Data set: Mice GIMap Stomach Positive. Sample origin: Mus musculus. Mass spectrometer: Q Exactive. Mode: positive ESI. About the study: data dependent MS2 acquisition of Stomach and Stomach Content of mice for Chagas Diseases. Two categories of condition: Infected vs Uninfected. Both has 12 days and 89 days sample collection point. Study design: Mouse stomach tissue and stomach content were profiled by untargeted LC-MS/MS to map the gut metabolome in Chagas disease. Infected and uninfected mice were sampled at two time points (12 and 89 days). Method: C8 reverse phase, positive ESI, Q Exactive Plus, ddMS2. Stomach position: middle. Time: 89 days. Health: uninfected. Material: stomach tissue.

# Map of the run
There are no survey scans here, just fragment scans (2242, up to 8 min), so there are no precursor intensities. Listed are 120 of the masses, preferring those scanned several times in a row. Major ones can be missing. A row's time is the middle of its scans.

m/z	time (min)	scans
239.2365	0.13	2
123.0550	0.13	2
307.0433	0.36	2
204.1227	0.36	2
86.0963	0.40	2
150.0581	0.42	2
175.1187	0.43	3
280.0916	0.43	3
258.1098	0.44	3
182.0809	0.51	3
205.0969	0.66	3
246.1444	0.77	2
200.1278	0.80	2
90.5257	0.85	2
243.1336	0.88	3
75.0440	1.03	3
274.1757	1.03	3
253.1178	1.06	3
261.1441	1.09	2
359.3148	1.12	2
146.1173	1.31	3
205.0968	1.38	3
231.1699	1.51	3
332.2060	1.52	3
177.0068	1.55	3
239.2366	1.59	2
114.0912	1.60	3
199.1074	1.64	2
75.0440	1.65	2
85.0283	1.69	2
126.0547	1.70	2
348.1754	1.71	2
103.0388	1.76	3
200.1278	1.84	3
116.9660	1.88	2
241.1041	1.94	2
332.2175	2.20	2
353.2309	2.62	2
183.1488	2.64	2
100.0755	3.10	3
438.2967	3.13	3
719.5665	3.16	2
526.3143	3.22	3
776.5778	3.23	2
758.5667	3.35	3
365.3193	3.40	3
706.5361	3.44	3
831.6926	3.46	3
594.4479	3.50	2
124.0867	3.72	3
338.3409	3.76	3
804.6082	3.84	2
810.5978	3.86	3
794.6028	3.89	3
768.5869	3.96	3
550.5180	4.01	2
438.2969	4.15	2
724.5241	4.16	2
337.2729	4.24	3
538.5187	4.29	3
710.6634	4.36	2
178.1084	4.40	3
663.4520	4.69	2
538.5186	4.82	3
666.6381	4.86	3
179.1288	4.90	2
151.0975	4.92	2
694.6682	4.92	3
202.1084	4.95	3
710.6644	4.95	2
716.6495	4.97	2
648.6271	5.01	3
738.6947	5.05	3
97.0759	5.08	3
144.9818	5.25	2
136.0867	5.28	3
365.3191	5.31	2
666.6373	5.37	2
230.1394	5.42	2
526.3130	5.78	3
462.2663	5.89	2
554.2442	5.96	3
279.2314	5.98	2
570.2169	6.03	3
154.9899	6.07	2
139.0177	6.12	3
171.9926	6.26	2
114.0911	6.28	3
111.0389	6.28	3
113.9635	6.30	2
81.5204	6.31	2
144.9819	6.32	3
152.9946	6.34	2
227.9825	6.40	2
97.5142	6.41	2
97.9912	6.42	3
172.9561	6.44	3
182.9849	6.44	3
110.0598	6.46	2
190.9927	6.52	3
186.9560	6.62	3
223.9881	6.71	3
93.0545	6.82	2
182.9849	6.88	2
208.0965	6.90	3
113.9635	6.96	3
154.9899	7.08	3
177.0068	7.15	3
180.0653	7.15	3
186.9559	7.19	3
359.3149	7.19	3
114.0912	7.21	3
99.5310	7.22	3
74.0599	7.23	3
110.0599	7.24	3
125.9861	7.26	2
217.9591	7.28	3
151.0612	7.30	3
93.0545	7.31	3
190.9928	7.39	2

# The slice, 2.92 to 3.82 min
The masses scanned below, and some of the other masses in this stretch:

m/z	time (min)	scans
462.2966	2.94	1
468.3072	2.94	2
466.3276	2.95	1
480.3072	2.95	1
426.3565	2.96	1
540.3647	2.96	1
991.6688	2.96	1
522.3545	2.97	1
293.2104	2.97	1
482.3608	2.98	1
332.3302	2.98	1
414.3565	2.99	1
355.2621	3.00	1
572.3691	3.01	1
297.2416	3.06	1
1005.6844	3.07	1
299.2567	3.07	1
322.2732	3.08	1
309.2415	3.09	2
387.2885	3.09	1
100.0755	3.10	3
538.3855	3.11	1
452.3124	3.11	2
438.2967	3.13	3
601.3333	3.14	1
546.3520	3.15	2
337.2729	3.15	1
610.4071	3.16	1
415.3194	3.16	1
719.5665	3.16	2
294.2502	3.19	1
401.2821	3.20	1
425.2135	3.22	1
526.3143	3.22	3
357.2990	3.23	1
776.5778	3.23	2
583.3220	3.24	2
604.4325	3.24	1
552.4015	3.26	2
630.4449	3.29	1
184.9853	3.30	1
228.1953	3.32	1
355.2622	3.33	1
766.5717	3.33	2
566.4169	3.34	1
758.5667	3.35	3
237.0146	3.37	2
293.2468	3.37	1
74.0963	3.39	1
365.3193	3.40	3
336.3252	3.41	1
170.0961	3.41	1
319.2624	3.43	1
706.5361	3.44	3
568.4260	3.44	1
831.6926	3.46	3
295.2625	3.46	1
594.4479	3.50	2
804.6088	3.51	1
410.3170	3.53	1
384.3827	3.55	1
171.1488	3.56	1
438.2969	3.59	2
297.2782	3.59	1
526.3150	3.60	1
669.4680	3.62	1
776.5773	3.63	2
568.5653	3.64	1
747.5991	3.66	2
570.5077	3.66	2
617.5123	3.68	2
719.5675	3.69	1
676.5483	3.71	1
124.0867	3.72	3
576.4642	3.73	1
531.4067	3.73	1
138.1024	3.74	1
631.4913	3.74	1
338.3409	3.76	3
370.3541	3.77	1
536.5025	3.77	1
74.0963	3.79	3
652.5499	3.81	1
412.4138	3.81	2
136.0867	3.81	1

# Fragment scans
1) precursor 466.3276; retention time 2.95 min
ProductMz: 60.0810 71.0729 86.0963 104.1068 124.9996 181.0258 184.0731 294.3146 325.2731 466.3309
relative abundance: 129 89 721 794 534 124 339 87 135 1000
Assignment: Lipid LPC O-15:1 (C23H48NO6P, [M+H]+); chains and positions are not fixed.
Assigned peaks:
60.0810: C3H10N+
86.0963: C5H12N+
104.1068: C5H14NO+
124.9996: C2H6O4P+
181.0258: C5H10O5P+
184.0731: C5H15NO4P+
294.3146: C20H40N+
325.2731: C20H37O3+
466.3309: C23H49NO6P+ (precursor)

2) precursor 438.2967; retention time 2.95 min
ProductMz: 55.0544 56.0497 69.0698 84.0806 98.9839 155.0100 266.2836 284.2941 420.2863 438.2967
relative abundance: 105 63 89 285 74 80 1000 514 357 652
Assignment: Tentative: LPE O-16:1 (C21H44NO6P, [M+H]+).
Assigned peaks:
84.0806: C5H10N+
98.9839: H4O4P+
155.0100: C3H8O5P+
266.2836: C18H36N+
284.2941: C18H38NO+
420.2863: C21H43NO5P+
438.2967: C21H45NO6P+ (precursor)

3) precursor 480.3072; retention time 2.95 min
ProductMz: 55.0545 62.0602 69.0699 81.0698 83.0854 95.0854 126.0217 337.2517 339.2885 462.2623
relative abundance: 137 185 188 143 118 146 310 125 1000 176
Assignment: [M+H]+ of LPE 18:1, C23H46NO7P (rule-based lipid annotation).
Assigned peaks:
55.0545: C4H7+
62.0602: C2H8NO+
69.0699: C5H9+
81.0698: C6H9+
83.0854: C6H11+
95.0854: C7H11+
339.2885: C21H39O3+

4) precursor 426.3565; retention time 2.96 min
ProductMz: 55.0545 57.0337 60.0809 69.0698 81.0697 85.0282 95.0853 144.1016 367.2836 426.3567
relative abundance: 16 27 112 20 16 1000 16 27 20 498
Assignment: Composition C25H48NO4+; not identified further. Likely class: Fatty Acyls.
Assigned peaks:
60.0809: C3H10N+
85.0282: C4H5O2+
426.3567: C25H48NO4+ (precursor)

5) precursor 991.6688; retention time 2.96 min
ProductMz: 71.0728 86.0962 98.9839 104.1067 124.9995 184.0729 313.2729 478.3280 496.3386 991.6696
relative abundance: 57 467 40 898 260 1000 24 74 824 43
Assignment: Composition C48H101N2O14P2+; not identified further. Likely class: Glycerophospholipids.
Assigned peaks:
86.0962: C5H12N+
98.9839: H4O4P+
104.1067: C5H14NO+
124.9995: C2H6O4P+
184.0729: C5H15NO4P+
478.3280: C24H49NO6P+
496.3386: C24H51NO7P+
991.6696: C48H101N2O14P2+ (precursor)

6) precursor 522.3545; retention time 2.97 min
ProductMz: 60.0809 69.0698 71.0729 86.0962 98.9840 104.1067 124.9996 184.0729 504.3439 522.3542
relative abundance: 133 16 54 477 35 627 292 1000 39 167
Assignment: lysophosphatidylcholine; LPC 18:1; C26H52NO7P; [M+H]+.
Assigned peaks:
60.0809: C3H10N+
86.0962: C5H12N+
104.1067: C5H14NO+
124.9996: C2H6O4P+
184.0729: C5H15NO4P+
522.3542: C26H53NO7P+ (precursor)

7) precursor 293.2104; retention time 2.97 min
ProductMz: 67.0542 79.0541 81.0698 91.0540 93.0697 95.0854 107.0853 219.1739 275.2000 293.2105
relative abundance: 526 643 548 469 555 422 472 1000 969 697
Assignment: Composition C18H29O3+; not identified further.
Assigned peaks:
67.0542: C5H7+
79.0541: C6H7+
81.0698: C6H9+
91.0540: C7H7+
93.0697: C7H9+
95.0854: C7H11+
107.0853: C8H11+
219.1739: C15H23O+
275.2000: C18H27O2+
293.2105: C18H29O3+ (precursor)

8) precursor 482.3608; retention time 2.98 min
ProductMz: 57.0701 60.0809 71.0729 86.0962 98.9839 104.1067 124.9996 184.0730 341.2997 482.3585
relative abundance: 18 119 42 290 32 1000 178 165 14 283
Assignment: Lipid LPC O-16:0 (C24H52NO6P, [M+H]+), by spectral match. Class: ether lysophosphatidylcholine.
Assigned peaks:
57.0701: C4H9+
60.0809: C3H10N+
86.0962: C5H12N+
104.1067: C5H14NO+
124.9996: C2H6O4P+
184.0730: C5H15NO4P+
482.3585: C24H53NO6P+ (precursor)

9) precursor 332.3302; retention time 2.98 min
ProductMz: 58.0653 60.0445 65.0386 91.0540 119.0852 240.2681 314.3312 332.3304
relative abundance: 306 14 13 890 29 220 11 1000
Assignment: Benzyl-dimethyl-tetradecylammonium, CCCCCCCCCCCCCC[N+](C)(C)Cc1ccccc1 or a close isomer (C23H42N, [M]+). Likely class: Benzene and substituted derivatives.
Assigned peaks:
58.0653: C3H8N+
91.0540: C7H7+
240.2681: C16H34N+
332.3304: C23H42N+ (precursor)

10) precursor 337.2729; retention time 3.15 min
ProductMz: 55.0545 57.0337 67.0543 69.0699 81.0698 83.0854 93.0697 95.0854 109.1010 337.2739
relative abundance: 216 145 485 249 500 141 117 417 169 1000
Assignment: Probably MG 18:2, C21H38O4, as [M+H-H2O]+.
Assigned peaks:
55.0545: C4H7+
57.0337: C3H5O+
67.0543: C5H7+
69.0699: C5H9+
81.0698: C6H9+
83.0854: C6H11+
93.0697: C7H9+
95.0854: C7H11+
109.1010: C8H13+
337.2739: C21H37O3+ (precursor)

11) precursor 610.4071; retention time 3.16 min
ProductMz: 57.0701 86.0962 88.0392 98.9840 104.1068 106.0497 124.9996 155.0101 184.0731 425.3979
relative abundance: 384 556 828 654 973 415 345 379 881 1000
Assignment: Probably LPS 24:0, C30H60NO9P, as [M+H]+.
Assigned peaks:
57.0701: C4H9+
86.0962: C5H12N+
88.0392: C3H6NO2+
98.9840: H4O4P+
104.1068: C5H14NO+
106.0497: C3H8NO3+
124.9996: C2H6O4P+
155.0101: C3H8O5P+
184.0731: C5H15NO4P+
425.3979: C27H53O3+

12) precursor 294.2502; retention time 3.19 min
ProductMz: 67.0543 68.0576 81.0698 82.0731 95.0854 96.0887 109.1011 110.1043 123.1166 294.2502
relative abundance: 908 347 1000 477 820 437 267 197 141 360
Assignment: A weak lead: FA 18:3 methyl ester, C19H32O2, [M+H]+. What was isolated is the M+1 isotope of that ion.

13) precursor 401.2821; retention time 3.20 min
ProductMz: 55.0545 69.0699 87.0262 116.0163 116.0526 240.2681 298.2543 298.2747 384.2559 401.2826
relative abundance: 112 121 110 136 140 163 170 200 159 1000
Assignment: C21H41N2O3S+; most likely C21H40N2O3S as [M+H]+. No structure assigned.
Assigned peaks:
55.0545: C4H7+
69.0699: C5H9+
87.0262: C4H7S+
116.0163: C4H6NOS+
116.0526: C5H10NS+
240.2681: C16H34N+
298.2747: C18H36NO2+
384.2559: C21H38NO3S+
401.2826: C21H41N2O3S+ (precursor)
Candidates for C21H40N2O3S [M+H]+, with the chance of each:
19% CCCCCCCCCCCCCCCC1NC(C(=O)NCC(=O)O)CS1 (in silico)
81% not listed

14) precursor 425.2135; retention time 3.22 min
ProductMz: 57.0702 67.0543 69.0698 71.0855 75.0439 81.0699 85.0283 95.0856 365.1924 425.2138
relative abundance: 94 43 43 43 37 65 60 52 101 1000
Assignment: C20H34NaO8+; most likely C20H34O8 as [M+Na]+. No structure assigned.
Assigned peaks:
57.0702: C4H9+
67.0543: C5H7+
69.0698: C5H9+
71.0855: C5H11+
75.0439: C3H7O2+
81.0699: C6H9+
85.0283: C4H5O2+
95.0856: C7H11+
365.1924: C18H30NaO6+
425.2138: C20H34NaO8+ (precursor)

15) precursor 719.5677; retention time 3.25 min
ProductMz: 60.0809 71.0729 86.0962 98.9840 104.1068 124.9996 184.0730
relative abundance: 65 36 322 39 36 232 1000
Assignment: C39H80N2O7P+; most likely C39H79N2O7P as [M+H]+. No structure assigned.
Assigned peaks:
60.0809: C3H10N+
86.0962: C5H12N+
124.9996: C2H6O4P+
184.0730: C5H15NO4P+

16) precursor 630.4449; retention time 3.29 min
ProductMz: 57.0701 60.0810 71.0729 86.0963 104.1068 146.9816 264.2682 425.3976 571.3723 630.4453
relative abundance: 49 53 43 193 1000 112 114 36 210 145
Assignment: Probably LPC 24:0, C32H66NO7P, as [M+Na]+.
Assigned peaks:
57.0701: C4H9+
60.0810: C3H10N+
86.0963: C5H12N+
104.1068: C5H14NO+
146.9816: C2H5NaO4P+
264.2682: C18H34N+
571.3723: C29H57NaO7P+
630.4453: C32H66NNaO7P+ (precursor)

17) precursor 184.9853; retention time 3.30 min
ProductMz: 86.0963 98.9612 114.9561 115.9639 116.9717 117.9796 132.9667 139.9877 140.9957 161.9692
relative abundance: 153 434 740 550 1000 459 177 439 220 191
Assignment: Likely inorganic or metal-containing ion.

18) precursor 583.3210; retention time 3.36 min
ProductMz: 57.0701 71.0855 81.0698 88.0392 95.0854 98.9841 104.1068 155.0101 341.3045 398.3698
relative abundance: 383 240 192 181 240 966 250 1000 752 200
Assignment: By mass alone: 104.1068 C5H14NO+, 95.0854 C7H11+, 88.0392 C3H6NO2+, 81.0698 C6H9+, 71.0855 C5H11+, 57.0701 C4H9+. Often a marker: 104.1068 (choline); isomers are possible. No formula scored well. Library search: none.

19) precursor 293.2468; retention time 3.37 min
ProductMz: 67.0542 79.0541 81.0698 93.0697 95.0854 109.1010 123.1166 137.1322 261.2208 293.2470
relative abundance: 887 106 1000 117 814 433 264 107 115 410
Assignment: A weak lead: FA 18:3 methyl ester, C19H32O2, [M+H]+.
Assigned peaks:
67.0542: C5H7+
79.0541: C6H7+
81.0698: C6H9+
93.0697: C7H9+
95.0854: C7H11+
109.1010: C8H13+
123.1166: C9H15+
137.1322: C10H17+
261.2208: C18H29O+
293.2470: C19H33O2+ (precursor)

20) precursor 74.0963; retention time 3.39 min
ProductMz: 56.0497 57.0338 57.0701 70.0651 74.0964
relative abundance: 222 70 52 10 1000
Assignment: Tentative composition C4H12N+.

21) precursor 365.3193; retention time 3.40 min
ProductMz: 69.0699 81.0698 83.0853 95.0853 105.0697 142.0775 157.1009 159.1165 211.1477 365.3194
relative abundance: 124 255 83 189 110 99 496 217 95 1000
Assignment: C27H41+; most likely C27H44O2 as [M+H-2H2O]+. No structure assigned.
Assigned peaks:
69.0699: C5H9+
81.0698: C6H9+
83.0853: C6H11+
95.0853: C7H11+
105.0697: C8H9+
142.0775: C11H10+•
157.1009: C12H13+
159.1165: C12H15+
211.1477: C16H19+
365.3194: C27H41+ (precursor)

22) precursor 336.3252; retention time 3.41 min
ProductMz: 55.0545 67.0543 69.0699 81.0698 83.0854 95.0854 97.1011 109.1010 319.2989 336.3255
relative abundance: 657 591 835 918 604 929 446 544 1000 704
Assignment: A weak lead: FA 22:2 amide, C22H41NO, [M+H]+.
Assigned peaks:
55.0545: C4H7+
67.0543: C5H7+
69.0699: C5H9+
81.0698: C6H9+
83.0854: C6H11+
95.0854: C7H11+
97.1011: C7H13+
109.1010: C8H13+
319.2989: C22H39O+
336.3255: C22H42NO+ (precursor)

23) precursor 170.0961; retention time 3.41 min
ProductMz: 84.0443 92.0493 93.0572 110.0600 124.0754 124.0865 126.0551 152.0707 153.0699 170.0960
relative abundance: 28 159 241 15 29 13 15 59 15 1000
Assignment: Composition C12H12N+; not identified further. A better scan would help confirm this.
Assigned peaks:
92.0493: C6H6N+
93.0572: C6H7N+•
153.0699: C12H9+
170.0960: C12H12N+ (precursor)

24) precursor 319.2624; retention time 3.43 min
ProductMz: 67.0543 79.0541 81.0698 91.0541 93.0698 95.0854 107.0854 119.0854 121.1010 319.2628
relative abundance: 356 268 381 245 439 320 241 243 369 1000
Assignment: A weak lead: FA 20:3;O methyl ester, C21H36O3, [M+H-H2O]+.
Assigned peaks:
67.0543: C5H7+
79.0541: C6H7+
81.0698: C6H9+
91.0541: C7H7+
93.0698: C7H9+
95.0854: C7H11+
107.0854: C8H11+
119.0854: C9H11+
121.1010: C9H13+
319.2628: C21H35O2+ (precursor)

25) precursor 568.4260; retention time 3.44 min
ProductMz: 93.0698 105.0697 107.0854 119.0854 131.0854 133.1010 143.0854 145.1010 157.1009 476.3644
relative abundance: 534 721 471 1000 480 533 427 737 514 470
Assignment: By mass alone: 157.1009 C12H13+, 145.1010 C11H13+, 143.0854 C11H11+, 133.1010 C10H13+, 131.0854 C10H11+, 119.0854 C9H11+, 107.0854 C8H11+, 105.0697 C8H9+, 93.0698 C7H9+. Candidate ion formulas, none certain: C36H59NO2P+, score 0.13. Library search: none.

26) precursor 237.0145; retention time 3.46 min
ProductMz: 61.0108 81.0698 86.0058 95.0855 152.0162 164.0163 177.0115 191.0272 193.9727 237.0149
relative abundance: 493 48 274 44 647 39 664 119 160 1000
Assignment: Tentatively 2-(4,5-dihydro-1,3-thiazol-2-yl)-1,3-benzothiazol-6-ol, Oc1ccc2nc(C3=NCCS3)sc2c1 (C10H8N2OS2, [M+H]+). Likely class: Benzothiazoles.
Assigned peaks:
61.0108: C2H5S+
86.0058: C3H4NS+
152.0162: C7H6NOS+
164.0163: C8H6NOS+
177.0115: C8H5N2OS+
191.0272: C9H7N2OS+
237.0149: C10H9N2OS2+ (precursor)
Candidates for C10H8N2OS2 [M+H]+, with the chance of each:
52% 2-(4,5-dihydro-1,3-thiazol-2-yl)-1,3-benzothiazol-6-ol, Oc1ccc2nc(C3=NCCS3)sc2c1
4% 2-(4,5-dihydro-1,3-thiazol-2-yl)-1,2-benzothiazol-3-one, O=c1c2ccccc2sn1C1=NCCS1
4% 2-(4,5-dihydro-1,3-thiazol-2-yl)-1,3-benzothiazol-4-ol, Oc1cccc2sc(C3=NCCS3)nc12
40% not listed

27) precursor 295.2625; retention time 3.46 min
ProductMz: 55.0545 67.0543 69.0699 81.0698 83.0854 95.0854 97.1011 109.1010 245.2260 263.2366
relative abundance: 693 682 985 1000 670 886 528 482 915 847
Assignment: A weak lead: FA 18:1;O methyl ester, C19H36O3, [M+H-H2O]+.
Assigned peaks:
55.0545: C4H7+
67.0543: C5H7+
69.0699: C5H9+
81.0698: C6H9+
83.0854: C6H11+
95.0854: C7H11+
97.1011: C7H13+
109.1010: C8H13+
245.2260: C18H29+
263.2366: C18H31O+

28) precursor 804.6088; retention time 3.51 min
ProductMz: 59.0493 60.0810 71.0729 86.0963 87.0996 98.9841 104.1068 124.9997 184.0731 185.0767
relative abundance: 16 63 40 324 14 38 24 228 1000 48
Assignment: C44H87NO9P+; most likely C44H86NO9P as [M+H]+. No structure assigned.
Assigned peaks:
60.0810: C3H10N+
86.0963: C5H12N+
124.9997: C2H6O4P+
184.0731: C5H15NO4P+

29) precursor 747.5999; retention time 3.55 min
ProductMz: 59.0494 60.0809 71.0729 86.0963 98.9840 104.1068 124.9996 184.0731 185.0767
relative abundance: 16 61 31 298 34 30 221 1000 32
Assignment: Candidate ion formulas, none certain: C41H84N2O7P+, score 0.86. The first would be C41H83N2O7P as [M+H]+. If C41H84N2O7P+: fragments: 184.0731 C5H15NO4P+, 124.9996 C2H6O4P+, 86.0963 C5H12N+, 60.0809 C3H10N+. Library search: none.

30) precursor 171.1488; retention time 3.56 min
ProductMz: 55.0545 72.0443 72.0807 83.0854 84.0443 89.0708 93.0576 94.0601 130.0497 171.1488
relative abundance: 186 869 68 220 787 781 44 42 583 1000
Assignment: C9H19N2O+; most likely C9H18N2O as [M+H]+. No structure assigned.
Assigned peaks:
55.0545: C4H7+
72.0443: C3H6NO+
72.0807: C4H10N+
83.0854: C6H11+
84.0443: C4H6NO+
89.0708: C3H9N2O+
171.1488: C9H19N2O+ (precursor)

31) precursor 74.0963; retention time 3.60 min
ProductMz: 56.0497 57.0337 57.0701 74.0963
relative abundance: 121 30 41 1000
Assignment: Tentative composition C4H12N+.

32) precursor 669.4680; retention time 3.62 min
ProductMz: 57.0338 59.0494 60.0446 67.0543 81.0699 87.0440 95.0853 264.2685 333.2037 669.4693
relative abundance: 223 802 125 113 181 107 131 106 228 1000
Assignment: Tentative composition C39H66NaO7+. The call may need more than this one scan.
Assigned peaks:
57.0338: C3H5O+
59.0494: C3H7O+
67.0543: C5H7+
81.0699: C6H9+
87.0440: C4H7O2+
95.0853: C7H11+
333.2037: C18H30NaO4+
669.4693: C39H66NaO7+ (precursor)

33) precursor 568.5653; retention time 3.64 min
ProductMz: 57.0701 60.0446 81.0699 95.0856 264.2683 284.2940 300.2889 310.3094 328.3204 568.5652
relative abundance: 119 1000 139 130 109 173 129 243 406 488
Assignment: Tentative composition C36H74NO3+.
Assigned peaks:
57.0701: C4H9+
60.0446: C2H6NO+
81.0699: C6H9+
95.0856: C7H11+
264.2683: C18H34N+
284.2940: C18H38NO+
300.2889: C18H38NO2+
310.3094: C20H40NO+
328.3204: C20H42NO2+
568.5652: C36H74NO3+ (precursor)

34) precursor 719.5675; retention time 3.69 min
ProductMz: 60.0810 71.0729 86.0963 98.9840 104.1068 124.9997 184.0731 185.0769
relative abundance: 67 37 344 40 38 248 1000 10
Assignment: C39H80N2O7P+; most likely C39H79N2O7P as [M+H]+. No structure assigned.
Assigned peaks:
60.0810: C3H10N+
86.0963: C5H12N+
124.9997: C2H6O4P+
184.0731: C5H15NO4P+

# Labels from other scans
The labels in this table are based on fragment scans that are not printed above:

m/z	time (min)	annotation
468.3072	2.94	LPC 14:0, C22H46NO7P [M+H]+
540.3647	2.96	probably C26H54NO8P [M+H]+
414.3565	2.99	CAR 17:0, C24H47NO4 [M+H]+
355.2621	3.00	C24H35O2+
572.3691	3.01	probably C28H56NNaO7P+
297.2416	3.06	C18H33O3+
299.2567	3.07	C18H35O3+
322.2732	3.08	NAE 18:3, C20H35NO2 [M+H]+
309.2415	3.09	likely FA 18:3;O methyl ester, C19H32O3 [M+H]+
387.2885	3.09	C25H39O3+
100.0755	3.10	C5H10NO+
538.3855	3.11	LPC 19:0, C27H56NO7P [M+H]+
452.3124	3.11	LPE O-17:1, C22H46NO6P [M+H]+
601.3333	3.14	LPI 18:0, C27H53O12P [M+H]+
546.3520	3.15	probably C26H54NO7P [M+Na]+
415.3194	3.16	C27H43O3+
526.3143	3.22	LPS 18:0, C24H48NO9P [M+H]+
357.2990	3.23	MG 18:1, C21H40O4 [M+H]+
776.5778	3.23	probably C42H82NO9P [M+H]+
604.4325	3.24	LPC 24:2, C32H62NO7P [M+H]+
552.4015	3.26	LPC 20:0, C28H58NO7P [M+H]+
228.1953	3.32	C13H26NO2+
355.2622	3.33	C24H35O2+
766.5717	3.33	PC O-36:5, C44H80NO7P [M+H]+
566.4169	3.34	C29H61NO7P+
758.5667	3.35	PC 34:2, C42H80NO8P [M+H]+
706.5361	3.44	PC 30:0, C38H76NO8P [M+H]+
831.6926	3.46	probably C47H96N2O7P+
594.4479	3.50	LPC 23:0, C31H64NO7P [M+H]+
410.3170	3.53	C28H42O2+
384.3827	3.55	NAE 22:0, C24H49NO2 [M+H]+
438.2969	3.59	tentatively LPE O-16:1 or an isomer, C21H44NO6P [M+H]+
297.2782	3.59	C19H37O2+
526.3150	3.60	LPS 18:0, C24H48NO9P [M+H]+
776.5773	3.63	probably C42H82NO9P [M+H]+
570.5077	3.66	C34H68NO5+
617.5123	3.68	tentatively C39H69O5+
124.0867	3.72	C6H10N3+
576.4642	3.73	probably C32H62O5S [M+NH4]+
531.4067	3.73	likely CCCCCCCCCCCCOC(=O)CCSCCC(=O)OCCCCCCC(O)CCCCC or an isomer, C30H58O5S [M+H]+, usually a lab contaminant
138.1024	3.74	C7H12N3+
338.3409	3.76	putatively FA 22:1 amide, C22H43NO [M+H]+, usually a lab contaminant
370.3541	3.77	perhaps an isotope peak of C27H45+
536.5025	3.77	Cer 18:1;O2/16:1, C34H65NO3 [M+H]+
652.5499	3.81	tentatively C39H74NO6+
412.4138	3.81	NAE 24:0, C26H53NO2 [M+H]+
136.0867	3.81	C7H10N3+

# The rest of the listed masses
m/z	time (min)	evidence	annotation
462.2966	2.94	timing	probably [M+H-H2O]+ of the molecule that gives 480.3072 (LPE 18:1)
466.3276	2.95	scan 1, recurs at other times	LPC O-15:1, C23H48NO6P [M+H]+ (perhaps background, or a peak's tail)
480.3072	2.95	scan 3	LPE 18:1, C23H46NO7P [M+H]+
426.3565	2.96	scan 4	C25H48NO4+
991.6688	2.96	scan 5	C48H101N2O14P2+
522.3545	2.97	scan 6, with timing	LPC 18:1, C26H52NO7P [M+H]+, though it may just be [M+H-H2O]+ of the molecule that gives 540.3647 (C26H54NO8P)
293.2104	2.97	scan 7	C18H29O3+
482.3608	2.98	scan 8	putatively LPC O-16:0, C24H52NO6P [M+H]+
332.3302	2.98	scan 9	Benzyl-dimethyl-tetradecylammonium or an isomer, C23H42N [M]+, usually a lab contaminant
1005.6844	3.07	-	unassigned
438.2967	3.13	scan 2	tentatively LPE O-16:1 or an isomer, C21H44NO6P [M+H]+
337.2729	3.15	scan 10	likely MG 18:2, C21H38O4 [M+H-H2O]+
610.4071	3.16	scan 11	likely LPS 24:0, C30H60NO9P [M+H]+
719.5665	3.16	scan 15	probably C39H79N2O7P [M+H]+
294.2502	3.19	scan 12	perhaps an isotope peak of C19H33O2+
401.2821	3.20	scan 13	probably C21H40N2O3S [M+H]+
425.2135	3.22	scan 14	probably C20H34O8 [M+Na]+
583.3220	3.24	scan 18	unassigned
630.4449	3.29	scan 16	likely LPC 24:0, C32H66NO7P [M+Na]+
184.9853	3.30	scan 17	probably an inorganic or metal-containing ion
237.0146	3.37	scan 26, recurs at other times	tentatively 2-(4,5-dihydro-1,3-thiazol-2-yl)-1,3-benzothiazol-6-ol, C10H8N2OS2 [M+H]+ (perhaps background, or a peak's tail)
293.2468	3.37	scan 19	tentatively FA 18:3 methyl ester, C19H32O2 [M+H]+
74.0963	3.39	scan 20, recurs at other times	tentatively C4H12N+ (perhaps background, or a peak's tail)
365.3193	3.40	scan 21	probably C27H44O2 [M+H-2H2O]+
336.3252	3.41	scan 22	tentatively FA 22:2 amide, C22H41NO [M+H]+, usually a lab contaminant
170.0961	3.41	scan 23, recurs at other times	probably C12H12N+ (perhaps background, or a peak's tail)
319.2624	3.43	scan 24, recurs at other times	tentatively FA 20:3;O methyl ester, C21H36O3 [M+H-H2O]+ (perhaps background, or a peak's tail)
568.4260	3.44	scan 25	unassigned
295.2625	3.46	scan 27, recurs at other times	tentatively FA 18:1;O methyl ester, C19H36O3 [M+H-H2O]+ (perhaps background, or a peak's tail)
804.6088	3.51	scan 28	probably C44H86NO9P [M+H]+
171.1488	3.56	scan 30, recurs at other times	probably C9H18N2O [M+H]+ (perhaps background, or a peak's tail)
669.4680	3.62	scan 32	tentatively C39H66NaO7+
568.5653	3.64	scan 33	tentatively C36H74NO3+
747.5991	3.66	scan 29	unassigned
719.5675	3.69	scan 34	probably C39H79N2O7P [M+H]+
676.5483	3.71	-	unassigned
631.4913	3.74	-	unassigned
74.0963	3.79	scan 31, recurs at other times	tentatively C4H12N+ (perhaps background, or a peak's tail)

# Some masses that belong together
- At 2.95 min, 2 masses probably come from one molecule, LPE 18:1 (C23H46NO7P): 480.3072 [M+H]+ and 462.2966 [M+H-H2O]+.